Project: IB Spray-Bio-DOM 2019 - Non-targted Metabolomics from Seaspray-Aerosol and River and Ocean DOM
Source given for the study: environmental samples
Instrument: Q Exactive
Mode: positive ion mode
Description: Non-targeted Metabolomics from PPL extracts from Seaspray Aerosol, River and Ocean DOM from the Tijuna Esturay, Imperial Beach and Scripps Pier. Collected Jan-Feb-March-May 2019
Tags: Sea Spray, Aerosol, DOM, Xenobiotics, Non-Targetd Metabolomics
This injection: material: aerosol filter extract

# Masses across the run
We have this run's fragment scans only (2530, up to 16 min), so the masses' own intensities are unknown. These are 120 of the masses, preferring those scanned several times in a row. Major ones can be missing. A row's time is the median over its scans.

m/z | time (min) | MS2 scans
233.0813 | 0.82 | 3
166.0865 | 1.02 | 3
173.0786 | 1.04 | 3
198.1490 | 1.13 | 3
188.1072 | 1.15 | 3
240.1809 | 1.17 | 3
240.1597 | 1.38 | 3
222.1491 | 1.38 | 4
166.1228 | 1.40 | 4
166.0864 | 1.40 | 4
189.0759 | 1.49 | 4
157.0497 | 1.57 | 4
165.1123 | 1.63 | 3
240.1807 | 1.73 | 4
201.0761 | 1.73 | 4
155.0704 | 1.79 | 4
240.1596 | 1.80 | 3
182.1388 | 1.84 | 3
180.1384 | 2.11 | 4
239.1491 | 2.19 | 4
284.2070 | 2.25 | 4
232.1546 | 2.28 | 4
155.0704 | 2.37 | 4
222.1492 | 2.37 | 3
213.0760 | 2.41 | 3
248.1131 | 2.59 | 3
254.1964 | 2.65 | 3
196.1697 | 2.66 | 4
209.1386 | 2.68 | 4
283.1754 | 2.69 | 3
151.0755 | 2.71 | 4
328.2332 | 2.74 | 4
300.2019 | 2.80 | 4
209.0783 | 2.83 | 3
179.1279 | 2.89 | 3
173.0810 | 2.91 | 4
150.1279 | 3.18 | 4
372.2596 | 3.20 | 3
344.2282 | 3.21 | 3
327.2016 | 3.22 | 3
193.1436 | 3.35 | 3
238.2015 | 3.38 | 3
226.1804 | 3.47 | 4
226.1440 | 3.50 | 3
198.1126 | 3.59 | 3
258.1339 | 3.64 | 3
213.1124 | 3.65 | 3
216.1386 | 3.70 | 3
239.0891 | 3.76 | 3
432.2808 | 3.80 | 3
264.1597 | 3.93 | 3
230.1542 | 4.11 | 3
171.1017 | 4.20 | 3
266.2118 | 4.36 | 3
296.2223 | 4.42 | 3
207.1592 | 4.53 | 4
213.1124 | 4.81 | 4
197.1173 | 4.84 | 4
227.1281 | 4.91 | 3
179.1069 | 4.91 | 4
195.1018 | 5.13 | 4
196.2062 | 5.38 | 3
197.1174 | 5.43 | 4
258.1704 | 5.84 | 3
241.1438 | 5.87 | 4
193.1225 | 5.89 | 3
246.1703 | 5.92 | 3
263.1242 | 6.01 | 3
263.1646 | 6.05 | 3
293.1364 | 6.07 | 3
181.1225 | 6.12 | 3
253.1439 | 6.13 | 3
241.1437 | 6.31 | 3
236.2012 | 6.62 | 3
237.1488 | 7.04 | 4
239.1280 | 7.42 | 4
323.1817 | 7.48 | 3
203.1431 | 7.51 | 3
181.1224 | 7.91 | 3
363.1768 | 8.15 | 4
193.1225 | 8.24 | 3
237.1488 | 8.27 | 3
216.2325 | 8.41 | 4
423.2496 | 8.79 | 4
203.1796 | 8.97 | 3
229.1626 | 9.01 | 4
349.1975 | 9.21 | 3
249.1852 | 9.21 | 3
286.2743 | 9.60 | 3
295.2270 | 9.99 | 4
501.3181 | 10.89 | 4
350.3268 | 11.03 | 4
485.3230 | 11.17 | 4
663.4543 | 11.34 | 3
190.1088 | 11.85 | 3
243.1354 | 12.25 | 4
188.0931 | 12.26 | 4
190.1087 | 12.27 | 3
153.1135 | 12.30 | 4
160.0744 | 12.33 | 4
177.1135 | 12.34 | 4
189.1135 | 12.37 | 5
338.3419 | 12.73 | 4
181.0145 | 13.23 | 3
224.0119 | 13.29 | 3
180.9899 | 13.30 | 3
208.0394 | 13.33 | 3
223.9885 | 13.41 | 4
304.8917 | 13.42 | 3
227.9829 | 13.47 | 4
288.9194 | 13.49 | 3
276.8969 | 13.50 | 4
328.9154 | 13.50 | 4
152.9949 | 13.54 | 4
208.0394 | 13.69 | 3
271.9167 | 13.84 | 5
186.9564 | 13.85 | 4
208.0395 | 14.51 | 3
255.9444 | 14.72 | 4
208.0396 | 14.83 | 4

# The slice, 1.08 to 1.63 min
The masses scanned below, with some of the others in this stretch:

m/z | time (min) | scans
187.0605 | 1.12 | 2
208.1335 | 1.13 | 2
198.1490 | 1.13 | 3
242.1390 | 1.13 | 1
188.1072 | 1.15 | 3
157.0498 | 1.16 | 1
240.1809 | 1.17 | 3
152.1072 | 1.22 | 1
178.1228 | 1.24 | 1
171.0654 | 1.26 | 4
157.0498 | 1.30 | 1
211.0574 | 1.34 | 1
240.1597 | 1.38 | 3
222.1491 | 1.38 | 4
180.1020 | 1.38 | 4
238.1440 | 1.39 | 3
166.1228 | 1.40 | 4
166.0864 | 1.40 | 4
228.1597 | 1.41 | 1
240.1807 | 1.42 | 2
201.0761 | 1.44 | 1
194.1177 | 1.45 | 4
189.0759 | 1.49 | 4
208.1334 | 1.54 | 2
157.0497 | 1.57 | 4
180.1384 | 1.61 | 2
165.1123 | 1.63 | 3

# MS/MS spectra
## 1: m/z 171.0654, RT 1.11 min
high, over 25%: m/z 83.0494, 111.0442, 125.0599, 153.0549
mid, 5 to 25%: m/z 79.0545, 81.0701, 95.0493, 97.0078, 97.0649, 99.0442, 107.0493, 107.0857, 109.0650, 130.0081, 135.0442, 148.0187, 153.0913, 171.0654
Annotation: Ion formula C8H11O4+; adduct and structure open.

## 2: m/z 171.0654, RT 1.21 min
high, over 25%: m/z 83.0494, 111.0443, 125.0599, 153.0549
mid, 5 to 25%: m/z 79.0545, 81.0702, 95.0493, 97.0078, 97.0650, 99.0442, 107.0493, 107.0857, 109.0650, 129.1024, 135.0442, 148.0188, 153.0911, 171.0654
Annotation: Ion formula C8H11O4+; adduct and structure open.

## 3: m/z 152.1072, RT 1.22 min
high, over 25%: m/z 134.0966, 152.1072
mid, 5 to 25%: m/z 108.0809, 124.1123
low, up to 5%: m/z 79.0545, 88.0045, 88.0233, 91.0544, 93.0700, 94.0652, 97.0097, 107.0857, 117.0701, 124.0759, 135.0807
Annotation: Ion formula C9H14NO+; adduct and structure open.

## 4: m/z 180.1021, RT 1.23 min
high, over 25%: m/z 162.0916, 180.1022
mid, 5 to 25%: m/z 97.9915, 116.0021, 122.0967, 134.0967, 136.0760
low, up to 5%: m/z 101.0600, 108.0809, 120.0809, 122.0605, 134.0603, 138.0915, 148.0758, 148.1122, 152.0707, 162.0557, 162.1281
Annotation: Ion formula C10H14NO2+; adduct and structure open.

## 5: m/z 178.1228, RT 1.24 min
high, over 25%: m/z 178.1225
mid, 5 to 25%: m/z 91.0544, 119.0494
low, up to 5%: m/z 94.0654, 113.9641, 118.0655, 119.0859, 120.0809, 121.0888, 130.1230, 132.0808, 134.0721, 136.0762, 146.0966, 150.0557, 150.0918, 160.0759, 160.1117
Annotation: Ion formula C11H16NO+; adduct and structure open.

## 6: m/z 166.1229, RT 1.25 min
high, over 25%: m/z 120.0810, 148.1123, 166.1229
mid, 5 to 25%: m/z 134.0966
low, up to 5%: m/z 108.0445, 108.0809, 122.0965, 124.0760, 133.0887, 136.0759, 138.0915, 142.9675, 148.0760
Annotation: Ion formula C10H16NO+; adduct and structure open.

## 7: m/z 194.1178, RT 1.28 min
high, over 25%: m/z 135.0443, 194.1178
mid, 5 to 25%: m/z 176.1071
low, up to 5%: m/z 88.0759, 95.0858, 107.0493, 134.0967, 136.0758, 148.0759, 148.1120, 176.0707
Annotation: C11H16NO2+; most likely C11H15NO2 as [M+H]+. No structure assigned.
Possible structures for C11H15NO2 [M+H]+ (probability): 2-phenyl-2-(propylamino)acetic acid, CCCNC(C(=O)O)c1ccccc1 0.13 | 2-phenyl-2-(trimethylazaniumyl)acetate, C[N+](C)(C)C(C(=O)[O-])c1ccccc1 0.07 | not listed 0.80

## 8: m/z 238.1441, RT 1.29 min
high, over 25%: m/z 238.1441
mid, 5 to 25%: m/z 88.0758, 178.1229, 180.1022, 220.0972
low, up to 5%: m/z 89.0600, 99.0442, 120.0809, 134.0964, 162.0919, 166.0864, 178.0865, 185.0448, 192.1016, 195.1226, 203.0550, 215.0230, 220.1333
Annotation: Ion formula C13H20NO3+; adduct and structure open.

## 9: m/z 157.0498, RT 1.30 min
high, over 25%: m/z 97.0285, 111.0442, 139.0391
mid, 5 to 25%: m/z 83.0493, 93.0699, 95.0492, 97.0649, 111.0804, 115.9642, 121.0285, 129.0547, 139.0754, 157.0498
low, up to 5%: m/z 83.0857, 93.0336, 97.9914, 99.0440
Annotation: Ion formula C7H9O4+; adduct and structure open.

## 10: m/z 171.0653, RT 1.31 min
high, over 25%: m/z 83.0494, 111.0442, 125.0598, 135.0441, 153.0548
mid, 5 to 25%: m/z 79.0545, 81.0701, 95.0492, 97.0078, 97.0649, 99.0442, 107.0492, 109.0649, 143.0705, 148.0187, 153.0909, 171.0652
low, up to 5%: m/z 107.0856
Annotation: Ion formula C8H11O4+; adduct and structure open.

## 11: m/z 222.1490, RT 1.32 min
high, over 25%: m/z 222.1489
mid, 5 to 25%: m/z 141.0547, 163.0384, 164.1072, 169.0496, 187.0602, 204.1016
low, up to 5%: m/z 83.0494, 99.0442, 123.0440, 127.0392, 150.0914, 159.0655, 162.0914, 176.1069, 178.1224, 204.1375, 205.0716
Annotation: Neutral losses: H2O to 204.1375, C2H6O to 176.1069. Tentative composition C13H20NO2+.

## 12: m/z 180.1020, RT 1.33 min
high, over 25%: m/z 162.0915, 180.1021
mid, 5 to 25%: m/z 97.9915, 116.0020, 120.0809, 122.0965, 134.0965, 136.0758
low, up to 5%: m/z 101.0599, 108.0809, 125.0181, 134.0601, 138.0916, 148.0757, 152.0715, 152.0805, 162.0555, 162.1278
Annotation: Ion formula C10H14NO2+; adduct and structure open.

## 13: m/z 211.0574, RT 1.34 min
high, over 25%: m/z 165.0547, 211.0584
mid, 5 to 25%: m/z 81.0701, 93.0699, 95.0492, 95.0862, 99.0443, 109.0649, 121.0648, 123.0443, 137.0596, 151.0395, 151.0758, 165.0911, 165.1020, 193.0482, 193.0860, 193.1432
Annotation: Ion formula C8H12NaO5+; adduct and structure open. Another ion of the same compound would help confirm this.

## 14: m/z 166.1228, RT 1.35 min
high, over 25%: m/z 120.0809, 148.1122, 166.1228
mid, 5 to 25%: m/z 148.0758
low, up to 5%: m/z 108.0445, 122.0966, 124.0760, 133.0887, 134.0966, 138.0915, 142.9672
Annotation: Ion formula C10H16NO+; adduct and structure open.

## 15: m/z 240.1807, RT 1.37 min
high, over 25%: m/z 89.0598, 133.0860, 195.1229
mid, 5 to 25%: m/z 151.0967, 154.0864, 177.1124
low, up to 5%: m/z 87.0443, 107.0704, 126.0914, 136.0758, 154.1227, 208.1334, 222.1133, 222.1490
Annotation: C10H26NO5+; most likely C10H22O5 as [M+NH4]+. No structure assigned. Class: Organooxygen compounds.
Possible structures for C10H22O5 [M+NH4]+ (probability): 3,6,9,12-Tetraoxatetradecan-1-ol, CCOCCOCCOCCOCCO 0.43 | not listed 0.57

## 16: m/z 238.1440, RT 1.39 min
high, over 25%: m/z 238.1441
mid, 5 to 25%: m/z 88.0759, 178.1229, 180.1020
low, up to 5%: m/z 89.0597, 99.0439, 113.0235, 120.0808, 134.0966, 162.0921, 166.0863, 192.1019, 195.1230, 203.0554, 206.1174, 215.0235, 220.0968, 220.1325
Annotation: Ion formula C13H20NO3+; adduct and structure open.

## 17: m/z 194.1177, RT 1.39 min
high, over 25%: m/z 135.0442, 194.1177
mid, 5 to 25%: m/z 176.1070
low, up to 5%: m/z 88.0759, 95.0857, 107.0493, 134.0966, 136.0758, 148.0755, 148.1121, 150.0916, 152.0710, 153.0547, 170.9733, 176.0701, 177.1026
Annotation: C11H16NO2+; most likely C11H15NO2 as [M+H]+. No structure assigned.
Possible structures for C11H15NO2 [M+H]+ (probability): 2-phenyl-2-(propylamino)acetic acid, CCCNC(C(=O)O)c1ccccc1 0.13 | 2-phenyl-2-(trimethylazaniumyl)acetate, C[N+](C)(C)C(C(=O)[O-])c1ccccc1 0.07 | not listed 0.80

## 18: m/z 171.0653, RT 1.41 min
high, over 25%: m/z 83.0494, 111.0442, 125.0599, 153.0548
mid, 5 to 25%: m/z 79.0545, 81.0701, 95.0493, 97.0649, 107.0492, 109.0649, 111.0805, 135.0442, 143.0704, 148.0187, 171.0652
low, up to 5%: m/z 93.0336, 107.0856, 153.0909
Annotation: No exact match. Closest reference: Hydroxyphenyllactic acid, O=C(O)C(O)Cc1ccc(O)cc1 ([M+H]+ 183.0652), shifted by -12.0000 (-C). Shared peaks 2, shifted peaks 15. So [M+H]+ of C8H10O4. Treat the relationship as a lead only.

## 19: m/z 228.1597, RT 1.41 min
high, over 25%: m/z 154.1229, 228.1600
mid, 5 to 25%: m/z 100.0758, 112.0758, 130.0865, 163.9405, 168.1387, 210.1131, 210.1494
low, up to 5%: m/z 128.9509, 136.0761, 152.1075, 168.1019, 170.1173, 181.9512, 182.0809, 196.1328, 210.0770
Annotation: Ion formula C12H22NO3+; adduct and structure open.

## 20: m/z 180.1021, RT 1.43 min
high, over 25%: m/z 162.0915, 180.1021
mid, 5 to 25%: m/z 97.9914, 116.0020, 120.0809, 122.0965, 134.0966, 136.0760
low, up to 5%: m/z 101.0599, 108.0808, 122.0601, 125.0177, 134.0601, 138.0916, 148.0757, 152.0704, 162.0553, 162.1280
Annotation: Ion formula C10H14NO2+; adduct and structure open.

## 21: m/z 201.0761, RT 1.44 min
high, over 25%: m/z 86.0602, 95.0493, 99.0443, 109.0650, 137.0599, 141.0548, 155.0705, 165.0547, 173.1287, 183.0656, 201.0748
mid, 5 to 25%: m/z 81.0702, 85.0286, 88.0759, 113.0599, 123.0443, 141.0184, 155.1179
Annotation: Ion formula C9H13O5+; adduct and structure open.

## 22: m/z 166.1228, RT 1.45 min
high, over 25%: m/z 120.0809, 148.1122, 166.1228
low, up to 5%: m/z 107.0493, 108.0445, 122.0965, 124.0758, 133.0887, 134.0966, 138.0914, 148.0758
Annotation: Ion formula C10H16NO+; adduct and structure open.

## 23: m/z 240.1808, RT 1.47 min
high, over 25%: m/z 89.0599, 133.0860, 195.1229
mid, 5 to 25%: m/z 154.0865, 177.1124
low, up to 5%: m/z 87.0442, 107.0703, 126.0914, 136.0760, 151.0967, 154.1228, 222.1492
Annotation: C10H26NO5+; most likely C10H22O5 as [M+NH4]+. No structure assigned. Class: Organooxygen compounds.
Possible structures for C10H22O5 [M+NH4]+ (probability): 3,6,9,12-Tetraoxatetradecan-1-ol, CCOCCOCCOCCOCCO 0.43 | not listed 0.57

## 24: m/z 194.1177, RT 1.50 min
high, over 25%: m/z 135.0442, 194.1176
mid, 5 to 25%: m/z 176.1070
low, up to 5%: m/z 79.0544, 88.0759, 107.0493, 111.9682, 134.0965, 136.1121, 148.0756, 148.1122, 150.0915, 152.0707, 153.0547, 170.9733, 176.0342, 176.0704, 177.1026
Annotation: C11H16NO2+; most likely C11H15NO2 as [M+H]+. No structure assigned.
Possible structures for C11H15NO2 [M+H]+ (probability): 2-phenyl-2-(propylamino)acetic acid, CCCNC(C(=O)O)c1ccccc1 0.13 | 2-phenyl-2-(trimethylazaniumyl)acetate, C[N+](C)(C)C(C(=O)[O-])c1ccccc1 0.07 | not listed 0.80

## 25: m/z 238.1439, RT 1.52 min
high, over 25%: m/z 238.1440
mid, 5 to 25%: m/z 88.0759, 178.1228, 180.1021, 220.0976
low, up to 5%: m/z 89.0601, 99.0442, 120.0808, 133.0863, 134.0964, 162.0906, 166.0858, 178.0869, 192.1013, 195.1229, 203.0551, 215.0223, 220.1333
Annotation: Ion formula C13H20NO3+; adduct and structure open.

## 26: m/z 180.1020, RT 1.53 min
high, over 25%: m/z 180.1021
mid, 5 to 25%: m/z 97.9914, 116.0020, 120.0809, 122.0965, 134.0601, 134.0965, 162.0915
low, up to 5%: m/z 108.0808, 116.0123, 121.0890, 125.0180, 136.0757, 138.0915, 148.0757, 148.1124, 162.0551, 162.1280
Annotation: Ion formula C10H14NO2+; adduct and structure open.

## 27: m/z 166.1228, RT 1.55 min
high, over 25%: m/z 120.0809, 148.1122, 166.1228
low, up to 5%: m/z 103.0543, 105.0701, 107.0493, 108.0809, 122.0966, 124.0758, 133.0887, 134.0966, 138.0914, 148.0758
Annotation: Ion formula C10H16NO+; adduct and structure open.

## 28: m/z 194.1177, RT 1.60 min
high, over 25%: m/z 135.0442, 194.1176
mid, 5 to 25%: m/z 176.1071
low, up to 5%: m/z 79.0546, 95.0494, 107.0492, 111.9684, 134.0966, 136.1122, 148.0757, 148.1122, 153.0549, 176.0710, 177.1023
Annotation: Ion formula C11H16NO2+; adduct and structure open.
Possible structures (probability): isoproterenol, CC(C)NCC(O)c1ccc(O)c(O)c1 as [M+H-H2O]+ 0.14 | 2-phenyl-2-(propan-2-ylamino)acetic acid, CC(C)NC(C(=O)O)c1ccccc1 as [M+H]+ 0.06 | (4-carboxyphenyl)methyl-trimethylazanium, C[N+](C)(C)Cc1ccc(C(=O)O)cc1 as [M]+ 0.05 | 2-phenyl-2-(propylamino)acetic acid, CCCNC(C(=O)O)c1ccccc1 as [M+H]+ 0.04 | not listed 0.71

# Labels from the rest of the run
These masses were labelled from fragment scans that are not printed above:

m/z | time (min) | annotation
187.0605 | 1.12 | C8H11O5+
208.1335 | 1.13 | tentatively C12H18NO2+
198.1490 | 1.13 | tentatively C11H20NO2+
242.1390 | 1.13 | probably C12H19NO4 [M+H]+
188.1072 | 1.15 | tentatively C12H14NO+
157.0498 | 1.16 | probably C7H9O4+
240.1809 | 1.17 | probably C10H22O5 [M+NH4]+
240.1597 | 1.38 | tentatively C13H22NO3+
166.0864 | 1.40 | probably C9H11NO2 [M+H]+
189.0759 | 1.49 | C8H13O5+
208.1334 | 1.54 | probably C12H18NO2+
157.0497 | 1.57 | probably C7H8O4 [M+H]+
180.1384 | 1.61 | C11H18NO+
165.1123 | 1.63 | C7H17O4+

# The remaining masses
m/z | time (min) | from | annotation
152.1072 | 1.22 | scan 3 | C9H14NO+
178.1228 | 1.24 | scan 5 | C11H16NO+
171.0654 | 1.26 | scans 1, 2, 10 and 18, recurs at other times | probably C8H10O4 [M+H]+ (perhaps background, or a peak's tail)
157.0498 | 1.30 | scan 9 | C7H9O4+
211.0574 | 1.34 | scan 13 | probably C8H12NaO5+
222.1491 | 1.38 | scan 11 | tentatively C13H20NO2+
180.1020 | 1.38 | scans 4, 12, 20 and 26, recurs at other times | C10H14NO2+ (perhaps background, or a peak's tail)
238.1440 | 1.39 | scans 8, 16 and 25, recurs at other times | C13H20NO3+ (perhaps background, or a peak's tail)
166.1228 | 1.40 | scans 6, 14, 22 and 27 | C10H16NO+
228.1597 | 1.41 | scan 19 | C12H22NO3+
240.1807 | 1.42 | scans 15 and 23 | probably C10H22O5 [M+NH4]+
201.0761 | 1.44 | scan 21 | C9H13O5+
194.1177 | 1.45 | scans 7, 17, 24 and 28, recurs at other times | probably C11H15NO2 [M+H]+ (perhaps background, or a peak's tail)